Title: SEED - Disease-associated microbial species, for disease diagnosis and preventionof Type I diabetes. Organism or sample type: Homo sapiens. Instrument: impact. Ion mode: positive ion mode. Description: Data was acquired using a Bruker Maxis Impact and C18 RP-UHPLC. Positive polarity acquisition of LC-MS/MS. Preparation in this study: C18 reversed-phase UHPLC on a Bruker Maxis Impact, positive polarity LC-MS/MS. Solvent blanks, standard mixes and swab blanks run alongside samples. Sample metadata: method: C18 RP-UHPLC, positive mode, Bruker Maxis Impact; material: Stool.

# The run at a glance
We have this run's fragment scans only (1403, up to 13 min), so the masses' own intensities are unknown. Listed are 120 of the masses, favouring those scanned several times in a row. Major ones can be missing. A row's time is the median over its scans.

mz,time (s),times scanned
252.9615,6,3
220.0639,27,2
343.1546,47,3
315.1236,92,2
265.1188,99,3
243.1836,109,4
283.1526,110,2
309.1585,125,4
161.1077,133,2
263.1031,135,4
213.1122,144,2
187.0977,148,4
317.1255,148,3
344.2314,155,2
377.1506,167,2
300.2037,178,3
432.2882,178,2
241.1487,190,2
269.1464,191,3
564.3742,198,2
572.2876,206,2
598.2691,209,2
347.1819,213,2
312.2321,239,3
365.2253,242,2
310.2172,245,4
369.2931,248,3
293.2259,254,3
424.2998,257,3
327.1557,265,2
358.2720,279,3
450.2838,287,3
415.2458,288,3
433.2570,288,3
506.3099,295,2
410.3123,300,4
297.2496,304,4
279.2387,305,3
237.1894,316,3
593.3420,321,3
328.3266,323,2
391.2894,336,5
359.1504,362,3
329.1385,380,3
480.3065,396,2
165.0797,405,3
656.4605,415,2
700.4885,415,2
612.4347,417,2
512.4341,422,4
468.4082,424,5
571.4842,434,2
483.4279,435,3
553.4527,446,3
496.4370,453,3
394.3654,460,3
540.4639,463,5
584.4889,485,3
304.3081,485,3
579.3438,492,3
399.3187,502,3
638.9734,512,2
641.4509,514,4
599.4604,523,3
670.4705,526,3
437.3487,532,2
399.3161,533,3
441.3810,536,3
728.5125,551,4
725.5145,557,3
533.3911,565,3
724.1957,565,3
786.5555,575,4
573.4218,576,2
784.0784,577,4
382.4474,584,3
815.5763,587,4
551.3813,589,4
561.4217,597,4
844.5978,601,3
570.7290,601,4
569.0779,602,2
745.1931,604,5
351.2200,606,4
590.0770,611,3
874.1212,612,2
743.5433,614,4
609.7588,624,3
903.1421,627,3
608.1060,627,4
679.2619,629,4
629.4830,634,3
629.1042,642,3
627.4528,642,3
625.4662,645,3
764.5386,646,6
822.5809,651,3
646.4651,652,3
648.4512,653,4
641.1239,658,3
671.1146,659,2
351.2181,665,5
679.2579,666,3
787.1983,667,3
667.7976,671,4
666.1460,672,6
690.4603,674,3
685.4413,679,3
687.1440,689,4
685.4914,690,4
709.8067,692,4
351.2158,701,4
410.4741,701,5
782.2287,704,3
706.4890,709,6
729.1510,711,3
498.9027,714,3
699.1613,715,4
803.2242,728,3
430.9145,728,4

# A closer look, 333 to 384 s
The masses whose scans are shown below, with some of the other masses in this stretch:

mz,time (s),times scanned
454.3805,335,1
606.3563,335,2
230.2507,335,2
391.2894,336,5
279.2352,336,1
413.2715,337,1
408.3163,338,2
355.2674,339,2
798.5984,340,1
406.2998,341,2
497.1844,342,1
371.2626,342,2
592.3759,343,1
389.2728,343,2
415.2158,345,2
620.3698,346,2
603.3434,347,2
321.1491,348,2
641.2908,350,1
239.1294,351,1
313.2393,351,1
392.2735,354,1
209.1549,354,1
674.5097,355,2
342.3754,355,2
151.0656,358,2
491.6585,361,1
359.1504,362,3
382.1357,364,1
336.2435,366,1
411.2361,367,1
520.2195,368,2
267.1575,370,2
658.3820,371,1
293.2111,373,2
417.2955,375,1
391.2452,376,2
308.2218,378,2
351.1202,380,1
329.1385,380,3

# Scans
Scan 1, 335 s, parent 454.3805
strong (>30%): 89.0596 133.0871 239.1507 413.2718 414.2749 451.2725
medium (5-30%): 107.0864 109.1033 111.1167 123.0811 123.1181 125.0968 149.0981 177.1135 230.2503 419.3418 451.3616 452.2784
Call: Neutral losses: H2O + NH3 to 419.3418. Fragments with one fitting formula: 123.1181 C9H15+, 111.1167 C8H15+, 109.1033 C8H13+, 107.0864 C8H11+, 89.0596 C4H9O2+. Commonly read as 89.0596 (polyethylene glycol unit), though other structures fit. No confident formula. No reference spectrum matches.

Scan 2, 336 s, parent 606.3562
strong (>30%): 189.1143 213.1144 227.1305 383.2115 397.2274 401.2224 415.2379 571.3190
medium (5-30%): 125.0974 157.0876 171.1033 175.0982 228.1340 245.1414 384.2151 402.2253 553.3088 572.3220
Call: Ion formula C29H52NO12+; adduct and structure open. Estimated probability 0.98.
Assigned peaks:
  m/z 125.0974 C8H13O+
  m/z 157.0876 C8H13O3+
  m/z 171.1033 C9H15O3+
  m/z 175.0982 C8H15O4+
  m/z 189.1143 C9H17O4+
  m/z 213.1144 C11H17O4+
  m/z 383.2115 C20H31O7+
  m/z 397.2274 C21H33O7+
  m/z 401.2224 C20H33O8+
  m/z 415.2379 C21H35O8+
  m/z 571.3190 C29H47O11+ loss of H2O + NH3

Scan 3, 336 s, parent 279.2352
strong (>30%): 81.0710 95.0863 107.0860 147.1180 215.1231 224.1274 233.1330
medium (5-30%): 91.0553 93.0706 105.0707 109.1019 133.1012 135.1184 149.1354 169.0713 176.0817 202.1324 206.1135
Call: Best ion formula, uncertain: C18H31O2+. Much of the strong signal is not assigned to this ion.

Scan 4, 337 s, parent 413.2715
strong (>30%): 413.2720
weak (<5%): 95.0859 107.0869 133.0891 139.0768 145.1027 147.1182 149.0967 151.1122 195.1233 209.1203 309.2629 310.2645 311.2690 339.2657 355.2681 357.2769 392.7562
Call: [M+Na]+ of C24H38O4; probably 12-Ketolithocholic acid, CC(CCC(=O)O)C1CCC2C3CCC4CC(O)CCC4(C)C3CC(=O)C12C or a near isomer. A better scan would help confirm this. Estimated probability 0.73.
Assigned peaks:
  m/z 95.0859 C7H11+
  m/z 107.0869 C8H11+
  m/z 139.0768 C8H11O2+
  m/z 145.1027 C11H13+
  m/z 147.1182 C11H15+
  m/z 149.0967 C10H13O+
  m/z 151.1122 C10H15O+
  m/z 339.2657 C22H36NaO+ loss of C2H2O3
Ranked candidates for C24H38O4 [M+Na]+:
  0.39 12-Ketolithocholic acid, CC(CCC(=O)O)C1CCC2C3CCC4CC(O)CCC4(C)C3CC(=O)C12C
  0.08 3a,7k-chenodeoxy-cholic-acid, CC(CCC(=O)O)C1CCC2C3C(=O)CC4CC(O)CCC4(C)C3CCC12C
  0.03 7beta-Hydroxy-12-oxo-5beta-cholan-24-oic Acid, CC(CCC(=O)O)C1CCC2C3C(O)CC4CCCCC4(C)C3CC(=O)C12C
  0.50 not listed

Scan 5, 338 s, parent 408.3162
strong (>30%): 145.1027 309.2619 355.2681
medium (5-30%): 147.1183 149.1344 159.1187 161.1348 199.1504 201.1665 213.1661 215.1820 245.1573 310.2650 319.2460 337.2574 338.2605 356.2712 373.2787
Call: Elutes with scan 4, and the two masses fit one molecule, C24H38O4, as [M+Na]+ there and [M+NH4]+ here. That would make the ion C24H42NO4+.
Assigned peaks:
  m/z 145.1027 C11H13+
  m/z 147.1183 C11H15+
  m/z 149.1344 C11H17+
  m/z 159.1187 C12H15+
  m/z 199.1504 C15H19+
  m/z 201.1665 C15H21+
  m/z 213.1661 C16H21+
  m/z 215.1820 C16H23+
  m/z 319.2460 C24H31+
  m/z 373.2787 C24H37O3+ loss of H2O + NH3

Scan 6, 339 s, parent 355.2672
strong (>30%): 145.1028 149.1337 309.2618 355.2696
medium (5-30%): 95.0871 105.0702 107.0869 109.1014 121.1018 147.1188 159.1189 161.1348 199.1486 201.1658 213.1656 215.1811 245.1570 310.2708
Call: Appears at about the same time as scan 4, and together they fit one molecule, C24H38O4, as [M+Na]+ there and [M+H-2H2O]+ here. The ion is then C24H35O2+.
Assigned peaks:
  m/z 95.0871 C7H11+
  m/z 105.0702 C8H9+
  m/z 107.0869 C8H11+
  m/z 109.1014 C8H13+
  m/z 121.1018 C9H13+
  m/z 145.1028 C11H13+
  m/z 147.1188 C11H15+
  m/z 149.1337 C11H17+
  m/z 159.1189 C12H15+
  m/z 199.1486 C15H19+
  m/z 201.1658 C15H21+
  m/z 213.1656 C16H21+
  m/z 215.1811 C16H23+
  m/z 309.2618 C23H33+ loss of CH2O2

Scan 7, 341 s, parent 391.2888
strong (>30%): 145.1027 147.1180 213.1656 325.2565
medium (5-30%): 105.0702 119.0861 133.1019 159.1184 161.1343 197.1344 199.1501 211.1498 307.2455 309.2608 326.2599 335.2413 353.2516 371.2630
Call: Appears at about the same time as scan 4, and together they fit one molecule, C24H38O4, as [M+Na]+ there and [M+H]+ here. [M+H]+ of C24H38O4; probably 12-Ketolithocholic acid, CC(CCC(=O)O)C1CCC2C3CCC4CC(O)CCC4(C)C3CC(=O)C12C or a near isomer. Estimated probability 0.82. Class: Steroids and steroid derivatives. A better scan would help confirm this.
Assigned peaks:
  m/z 105.0702 C8H9+
  m/z 119.0861 C9H11+
  m/z 133.1019 C10H13+
  m/z 145.1027 C11H13+
  m/z 147.1180 C11H15+
  m/z 159.1184 C12H15+
  m/z 161.1343 C12H17+
  m/z 197.1344 C15H17+
  m/z 199.1501 C15H19+
  m/z 211.1498 C16H19+
  m/z 213.1656 C16H21+
  m/z 307.2455 C23H31+
  m/z 309.2608 C23H33+
  m/z 325.2565 C23H33O+
Ranked candidates for C24H38O4 [M+H]+:
  0.46 12-Ketolithocholic acid, CC(CCC(=O)O)C1CCC2C3CCC4CC(O)CCC4(C)C3CC(=O)C12C
  0.04 7beta-Hydroxy-12-oxo-5beta-cholan-24-oic Acid, CC(CCC(=O)O)C1CCC2C3C(O)CC4CCCCC4(C)C3CC(=O)C12C
  0.50 not listed

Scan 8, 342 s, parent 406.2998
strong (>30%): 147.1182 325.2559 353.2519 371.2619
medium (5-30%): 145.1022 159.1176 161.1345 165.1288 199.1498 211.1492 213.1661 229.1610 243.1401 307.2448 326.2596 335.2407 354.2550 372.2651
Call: C24H40NO4+; most likely C24H36O4 as [M+NH4]+. No structure assigned. Estimated probability 0.85. Class: Steroids and steroid derivatives. This ion alone may not settle the call.
Assigned peaks:
  m/z 145.1022 C11H13+
  m/z 147.1182 C11H15+
  m/z 159.1176 C12H15+
  m/z 161.1345 C12H17+
  m/z 165.1288 C11H17O+
  m/z 199.1498 C15H19+
  m/z 211.1492 C16H19+
  m/z 213.1661 C16H21+
  m/z 229.1610 C16H21O+
  m/z 307.2448 C23H31+
  m/z 325.2559 C23H33O+
  m/z 335.2407 C24H31O+
  m/z 353.2519 C24H33O2+ loss of 2 H2O + NH3
  m/z 371.2619 C24H35O3+ loss of H2O + NH3

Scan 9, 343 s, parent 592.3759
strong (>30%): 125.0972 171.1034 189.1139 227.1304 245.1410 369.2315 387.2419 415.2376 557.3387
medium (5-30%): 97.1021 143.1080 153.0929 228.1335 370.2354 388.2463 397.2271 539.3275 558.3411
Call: Ion formula C29H54NO11+; adduct and structure open. Estimated probability 1.00.
Assigned peaks:
  m/z 97.1021 C7H13+
  m/z 125.0972 C8H13O+
  m/z 143.1080 C8H15O2+
  m/z 153.0929 C9H13O2+
  m/z 171.1034 C9H15O3+
  m/z 189.1139 C9H17O4+
  m/z 369.2315 C20H33O6+
  m/z 387.2419 C20H35O7+
  m/z 415.2376 C21H35O8+
  m/z 539.3275 C29H47O9+ loss of 2 H2O + NH3
  m/z 557.3387 C29H49O10+ loss of H2O + NH3

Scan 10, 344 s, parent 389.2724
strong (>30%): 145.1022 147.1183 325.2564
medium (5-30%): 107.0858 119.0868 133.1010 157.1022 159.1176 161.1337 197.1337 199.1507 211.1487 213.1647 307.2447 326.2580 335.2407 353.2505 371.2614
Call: Comes out with scan 8, and the two masses fit one molecule, C24H36O4, as [M+NH4]+ there and [M+H]+ here. That would make the ion C24H37O4+.
Assigned peaks:
  m/z 107.0858 C8H11+
  m/z 119.0868 C9H11+
  m/z 133.1010 C10H13+
  m/z 145.1022 C11H13+
  m/z 147.1183 C11H15+
  m/z 157.1022 C12H13+
  m/z 159.1176 C12H15+
  m/z 161.1337 C12H17+
  m/z 197.1337 C15H17+
  m/z 199.1507 C15H19+
  m/z 211.1487 C16H19+
  m/z 213.1647 C16H21+
  m/z 307.2447 C23H31+
  m/z 325.2564 C23H33O+ loss of CH2O2 + H2O
  m/z 335.2407 C24H31O+ loss of 3 H2O
  m/z 353.2505 C24H33O2+ loss of 2 H2O
  m/z 371.2614 C24H35O3+ loss of H2O

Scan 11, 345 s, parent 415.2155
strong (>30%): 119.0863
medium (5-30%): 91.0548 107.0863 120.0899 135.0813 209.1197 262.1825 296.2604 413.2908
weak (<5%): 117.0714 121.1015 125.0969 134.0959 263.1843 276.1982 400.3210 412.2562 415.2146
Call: Best ion formula, uncertain: C24H31O6+. Estimated probability 0.53.
Assigned peaks:
  m/z 91.0548 C7H7+
  m/z 107.0863 C8H11+
  m/z 119.0863 C9H11+
  m/z 135.0813 C9H11O+
  m/z 209.1197 C12H17O3+
  m/z 415.2146 C24H31O6+ (precursor)

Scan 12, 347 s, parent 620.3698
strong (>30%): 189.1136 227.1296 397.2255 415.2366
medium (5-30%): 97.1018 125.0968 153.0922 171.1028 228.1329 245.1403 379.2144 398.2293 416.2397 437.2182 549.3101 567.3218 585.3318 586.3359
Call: Best ion formula, uncertain: C30H54NO12+.
Assigned peaks:
  m/z 97.1018 C7H13+
  m/z 125.0968 C8H13O+
  m/z 153.0922 C9H13O2+
  m/z 171.1028 C9H15O3+
  m/z 189.1136 C9H17O4+
  m/z 227.1296 C12H19O4+
  m/z 245.1403 C12H21O5+
  m/z 397.2255 C21H33O7+
  m/z 415.2366 C21H35O8+
  m/z 549.3101 C30H45O9+
  m/z 567.3218 C30H47O10+ loss of 2 H2O + NH3
  m/z 585.3318 C30H49O11+ loss of H2O + NH3

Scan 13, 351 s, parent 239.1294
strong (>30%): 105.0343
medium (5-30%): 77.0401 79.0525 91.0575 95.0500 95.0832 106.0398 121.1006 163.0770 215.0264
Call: C13H19O4+; most likely C13H18O4 as [M+H]+. No structure assigned. Estimated probability 0.95.
Assigned peaks:
  m/z 77.0401 C6H5+
  m/z 79.0525 C6H7+
  m/z 95.0500 C6H7O+
  m/z 105.0343 C7H5O+
  m/z 121.1006 C9H13+
  m/z 163.0770 C10H11O2+ loss of C3H8O2

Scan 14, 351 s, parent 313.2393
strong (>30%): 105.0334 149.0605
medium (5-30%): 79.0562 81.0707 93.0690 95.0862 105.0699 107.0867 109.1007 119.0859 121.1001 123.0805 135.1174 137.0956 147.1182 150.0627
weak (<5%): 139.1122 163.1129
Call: C18H33O4+; most likely C18H32O4 as [M+H]+. No structure assigned. Estimated probability 0.71.
Assigned peaks:
  m/z 79.0562 C6H7+
  m/z 81.0707 C6H9+
  m/z 93.0690 C7H9+
  m/z 95.0862 C7H11+
  m/z 105.0334 C7H5O+
  m/z 105.0699 C8H9+
  m/z 107.0867 C8H11+
  m/z 109.1007 C8H13+
  m/z 119.0859 C9H11+
  m/z 121.1001 C9H13+
  m/z 123.0805 C8H11O+
  m/z 135.1174 C10H15+
  m/z 137.0956 C9H13O+
  m/z 139.1122 C9H15O+
  m/z 147.1182 C11H15+
  m/z 149.0605 C9H9O2+
  m/z 163.1129 C11H15O+

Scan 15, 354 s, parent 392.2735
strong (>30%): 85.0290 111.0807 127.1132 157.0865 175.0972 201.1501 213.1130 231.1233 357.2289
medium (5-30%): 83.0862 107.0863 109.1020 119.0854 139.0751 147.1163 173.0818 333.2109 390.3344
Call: Fragments with one fitting formula: 109.1020 C8H13+, 107.0863 C8H11+, 85.0290 C4H5O2+, 83.0862 C6H11+. No confident formula. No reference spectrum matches.

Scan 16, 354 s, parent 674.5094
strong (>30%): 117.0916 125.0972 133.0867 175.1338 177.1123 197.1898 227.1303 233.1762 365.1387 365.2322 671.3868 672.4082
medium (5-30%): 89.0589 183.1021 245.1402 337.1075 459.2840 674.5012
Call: Best ion formula, uncertain: C33H72NO12+. The call may need more than this one scan. Estimated probability 0.53.
Assigned peaks:
  m/z 89.0589 C4H9O2+
  m/z 117.0916 C6H13O2+
  m/z 125.0972 C8H13O+
  m/z 133.0867 C6H13O3+
  m/z 175.1338 C9H19O3+
  m/z 177.1123 C8H17O4+
  m/z 183.1021 C10H15O3+
  m/z 197.1898 C13H25O+
  m/z 233.1762 C12H25O4+
  m/z 245.1402 C12H21O5+
  m/z 365.2322 C21H33O5+
  m/z 459.2840 C20H43O11+
  m/z 674.5012 C33H72NO12+ (precursor)

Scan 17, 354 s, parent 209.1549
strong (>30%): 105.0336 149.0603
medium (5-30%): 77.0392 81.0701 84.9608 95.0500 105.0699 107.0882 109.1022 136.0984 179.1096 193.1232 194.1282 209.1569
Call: Ion formula C13H21O2+; adduct and structure open. Estimated probability 0.99.
Assigned peaks:
  m/z 77.0392 C6H5+
  m/z 81.0701 C6H9+
  m/z 95.0500 C6H7O+
  m/z 105.0336 C7H5O+
  m/z 105.0699 C8H9+
  m/z 109.1022 C8H13+
  m/z 193.1232 C12H17O2+ loss of CH4

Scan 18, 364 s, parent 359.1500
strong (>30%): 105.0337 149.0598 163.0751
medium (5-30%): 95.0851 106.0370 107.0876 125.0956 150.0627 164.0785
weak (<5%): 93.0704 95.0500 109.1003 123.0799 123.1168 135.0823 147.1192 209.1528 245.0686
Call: No confident formula. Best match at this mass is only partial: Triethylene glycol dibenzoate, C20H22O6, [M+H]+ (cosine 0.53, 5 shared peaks).

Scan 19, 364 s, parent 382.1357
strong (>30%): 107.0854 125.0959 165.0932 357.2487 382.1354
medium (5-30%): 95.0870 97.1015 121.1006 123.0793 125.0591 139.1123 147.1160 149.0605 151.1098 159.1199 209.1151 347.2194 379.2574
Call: Fragments with one fitting formula: 97.1015 C7H13+, 95.0870 C7H11+. No confident formula. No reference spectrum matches.

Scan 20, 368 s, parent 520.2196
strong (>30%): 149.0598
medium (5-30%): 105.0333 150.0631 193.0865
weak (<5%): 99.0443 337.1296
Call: C26H34NO10+; most likely C26H30O10 as [M+NH4]+. No structure assigned. Estimated probability 0.97.
Assigned peaks:
  m/z 105.0333 C7H5O+
  m/z 149.0598 C9H9O2+
  m/z 193.0865 C11H13O3+
Ranked candidates for C26H30O10 [M+NH4]+:
  0.23 O=C(CCC(=O)OCCOCCOC(=O)c1ccccc1)OCCOCCOC(=O)c1ccccc1 (in silico)
  0.77 not listed

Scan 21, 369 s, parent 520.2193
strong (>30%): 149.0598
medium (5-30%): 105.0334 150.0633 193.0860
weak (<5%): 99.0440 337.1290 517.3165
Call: C26H34NO10+; most likely C26H30O10 as [M+NH4]+. No structure assigned. Estimated probability 0.97.
Assigned peaks:
  m/z 105.0334 C7H5O+
  m/z 149.0598 C9H9O2+
  m/z 193.0860 C11H13O3+
  m/z 337.1290 C17H21O7+
Ranked candidates for C26H30O10 [M+NH4]+:
  0.23 O=C(CCC(=O)OCCOCCOC(=O)c1ccccc1)OCCOCCOC(=O)c1ccccc1 (in silico)
  0.77 not listed

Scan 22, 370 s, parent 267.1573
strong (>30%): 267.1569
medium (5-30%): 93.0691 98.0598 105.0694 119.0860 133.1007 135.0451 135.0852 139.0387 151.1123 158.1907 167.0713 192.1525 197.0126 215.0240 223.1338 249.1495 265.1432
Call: Best ion formula, uncertain: C15H23O4+. A better scan would help confirm this. Estimated probability 0.84.
Assigned peaks:
  m/z 93.0691 C7H9+
  m/z 105.0694 C8H9+
  m/z 119.0860 C9H11+
  m/z 133.1007 C10H13+
  m/z 135.0451 C8H7O2+
  m/z 139.0387 C7H7O3+
  m/z 151.1123 C10H15O+
  m/z 167.0713 C9H11O3+
  m/z 223.1338 C13H19O3+ loss of C2H4O
  m/z 249.1495 C15H21O3+ loss of H2O
  m/z 267.1569 C15H23O4+ (precursor)
Ranked candidates for C15H22O4 [M+H]+:
  0.16 CC1=COC2OC3(C)CCC4C(C)CCC1C24OO3
  0.84 not listed

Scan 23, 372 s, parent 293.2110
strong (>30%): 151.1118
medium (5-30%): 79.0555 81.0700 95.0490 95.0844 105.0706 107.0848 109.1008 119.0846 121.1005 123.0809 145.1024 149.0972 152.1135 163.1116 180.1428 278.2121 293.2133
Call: Ion formula C18H29O3+; adduct and structure open. Estimated probability 1.00.
Assigned peaks:
  m/z 79.0555 C6H7+
  m/z 81.0700 C6H9+
  m/z 95.0490 C6H7O+
  m/z 95.0844 C7H11+
  m/z 105.0706 C8H9+
  m/z 107.0848 C8H11+
  m/z 109.1008 C8H13+
  m/z 119.0846 C9H11+
  m/z 121.1005 C9H13+
  m/z 123.0809 C8H11O+
  m/z 145.1024 C11H13+
  m/z 149.0972 C10H13O+
  m/z 151.1118 C10H15O+
  m/z 163.1116 C11H15O+
  m/z 293.2133 C18H29O3+ (precursor)

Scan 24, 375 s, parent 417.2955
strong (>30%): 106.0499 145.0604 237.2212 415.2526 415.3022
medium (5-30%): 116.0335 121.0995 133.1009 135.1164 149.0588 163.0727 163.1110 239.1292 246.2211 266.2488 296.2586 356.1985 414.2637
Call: C21H41N2O6+; most likely C21H40N2O6 as [M+H]+. No structure assigned. A better scan would help confirm this. Estimated probability 0.80.
Assigned peaks:
  m/z 106.0499 C3H8NO3+
  m/z 116.0335 C4H6NO3+
  m/z 121.0995 C9H13+
  m/z 133.1009 C10H13+
  m/z 135.1164 C10H15+
  m/z 145.0604 C5H9N2O3+
  m/z 149.0588 C9H9O2+
  m/z 163.0727 C5H11N2O4+
  m/z 163.1110 C11H15O+
  m/z 237.2212 C16H29O+
  m/z 266.2488 C17H32NO+
  m/z 296.2586 C18H34NO2+
Ranked candidates for C21H40N2O6 [M+H]+:
  0.12 CCCCCCCCCCCCCC(O)CC(=O)NCC(=O)NC(CO)C(=O)O (in silico)
  0.04 CC(C)CCCCCCCCCCC(O)CC(=O)NCC(=O)NC(CO)C(=O)O (in silico)
  0.84 not listed

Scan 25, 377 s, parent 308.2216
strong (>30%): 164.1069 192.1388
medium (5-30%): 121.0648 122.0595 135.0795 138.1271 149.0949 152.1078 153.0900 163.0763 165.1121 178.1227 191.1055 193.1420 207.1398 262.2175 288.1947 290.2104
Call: Ion formula C18H30NO3+; adduct and structure open. Estimated probability 1.00.
Assigned peaks:
  m/z 121.0648 C8H9O+
  m/z 122.0595 C7H8NO+
  m/z 135.0795 C9H11O+
  m/z 138.1271 C9H16N+
  m/z 149.0949 C10H13O+
  m/z 152.1078 C9H14NO+
  m/z 153.0900 C9H13O2+
  m/z 163.0763 C10H11O2+
  m/z 164.1069 C10H14NO+
  m/z 178.1227 C11H16NO+
  m/z 191.1055 C12H15O2+
  m/z 192.1388 C12H18NO+
  m/z 207.1398 C13H19O2+
  m/z 262.2175 C17H28NO+ loss of CH2O2
  m/z 290.2104 C18H28NO2+ loss of H2O

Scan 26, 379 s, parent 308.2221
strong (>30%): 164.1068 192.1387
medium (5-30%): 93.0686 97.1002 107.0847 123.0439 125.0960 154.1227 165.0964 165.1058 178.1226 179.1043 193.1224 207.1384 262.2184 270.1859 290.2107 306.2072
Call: Ion formula C18H30NO3+; adduct and structure open. Estimated probability 1.00.
Assigned peaks:
  m/z 93.0686 C7H9+
  m/z 97.1002 C7H13+
  m/z 107.0847 C8H11+
  m/z 123.0439 C7H7O2+
  m/z 125.0960 C8H13O+
  m/z 154.1227 C9H16NO+
  m/z 164.1068 C10H14NO+
  m/z 178.1226 C11H16NO+
  m/z 192.1387 C12H18NO+
  m/z 193.1224 C12H17O2+
  m/z 207.1384 C13H19O2+
  m/z 262.2184 C17H28NO+ loss of CH2O2
  m/z 290.2107 C18H28NO2+ loss of H2O

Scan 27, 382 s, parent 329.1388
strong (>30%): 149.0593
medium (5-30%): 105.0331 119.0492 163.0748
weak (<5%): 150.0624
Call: Tentatively 2-(2-benzoyloxyethoxy)ethyl 4-methylbenzoate, Cc1ccc(C(=O)OCCOCCOC(=O)c2ccccc2)cc1 (C19H20O5, [M+H]+). Estimated probability 0.59.
Assigned peaks:
  m/z 105.0331 C7H5O+
  m/z 119.0492 C8H7O+
  m/z 149.0593 C9H9O2+
  m/z 163.0748 C10H11O2+
Ranked candidates for C19H20O5 [M+H]+:
  0.59 2-(2-benzoyloxyethoxy)ethyl 4-methylbenzoate, Cc1ccc(C(=O)OCCOCCOC(=O)c2ccccc2)cc1
  0.41 not listed

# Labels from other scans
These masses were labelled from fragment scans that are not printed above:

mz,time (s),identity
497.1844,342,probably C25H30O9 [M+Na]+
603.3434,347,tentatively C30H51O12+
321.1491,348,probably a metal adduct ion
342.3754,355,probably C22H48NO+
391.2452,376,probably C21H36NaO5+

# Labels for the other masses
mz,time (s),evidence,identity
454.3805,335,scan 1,no label
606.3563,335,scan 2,C29H52NO12+
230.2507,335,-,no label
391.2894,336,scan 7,"likely 12-Ketolithocholic acid or an isomer, C24H38O4 [M+H]+"
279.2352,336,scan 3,tentatively C18H31O2+ (the spectrum may be mixed)
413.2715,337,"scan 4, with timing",probably [M+Na]+ of the molecule that gives 391.2894 (likely 12-Ketolithocholic acid or an isomer)
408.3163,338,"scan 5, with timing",probably [M+NH4]+ of the molecule that gives 391.2894 (likely 12-Ketolithocholic acid or an isomer)
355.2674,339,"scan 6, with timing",probably [M+H-2H2O]+ of the molecule that gives 391.2894 (likely 12-Ketolithocholic acid or an isomer)
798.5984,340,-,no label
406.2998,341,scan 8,probably C24H36O4 [M+NH4]+
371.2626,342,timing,probably [M+H-H2O]+ of the molecule that gives 406.2998 (C24H36O4)
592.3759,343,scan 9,C29H54NO11+
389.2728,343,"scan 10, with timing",probably [M+H]+ of the molecule that gives 406.2998 (C24H36O4)
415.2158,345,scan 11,tentatively C24H31O6+
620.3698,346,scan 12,tentatively C30H54NO12+
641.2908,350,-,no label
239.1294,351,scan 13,probably C13H18O4 [M+H]+
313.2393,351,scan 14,probably C18H32O4 [M+H]+
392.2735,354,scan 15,no label
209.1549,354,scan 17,C13H21O2+
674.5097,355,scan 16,tentatively C33H72NO12+
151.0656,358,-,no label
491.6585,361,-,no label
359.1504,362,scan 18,no label
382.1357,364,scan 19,no label
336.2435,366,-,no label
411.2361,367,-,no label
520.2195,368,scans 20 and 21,probably C26H30O10 [M+NH4]+
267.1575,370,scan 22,tentatively C15H23O4+
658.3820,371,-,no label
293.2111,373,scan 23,C18H29O3+
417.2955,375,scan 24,probably C21H40N2O6 [M+H]+
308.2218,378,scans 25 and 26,C18H30NO3+
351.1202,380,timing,"probably [M+Na]+ of the molecule that gives 329.1385 (tentatively 2-(2-benzoyloxyethoxy)ethyl 4-methylbenzoate), usually a lab contaminant"
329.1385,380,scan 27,"tentatively 2-(2-benzoyloxyethoxy)ethyl 4-methylbenzoate, C19H20O5 [M+H]+, usually a lab contaminant"

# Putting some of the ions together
- At 336 s, 4 masses probably come from one molecule, likely 12-Ketolithocholic acid or an isomer (C24H38O4): 391.2894 [M+H]+, 413.2715 [M+Na]+, 408.3163 [M+NH4]+ and 355.2674 [M+H-2H2O]+.
- At 341 s, 3 masses probably come from one molecule, C24H36O4: 406.2998 [M+NH4]+, 389.2728 [M+H]+ and 371.2626 [M+H-H2O]+.
- At 380 s, 2 masses probably come from one molecule, tentatively 2-(2-benzoyloxyethoxy)ethyl 4-methylbenzoate (C19H20O5), usually a lab contaminant: 329.1385 [M+H]+ and 351.1202 [M+Na]+.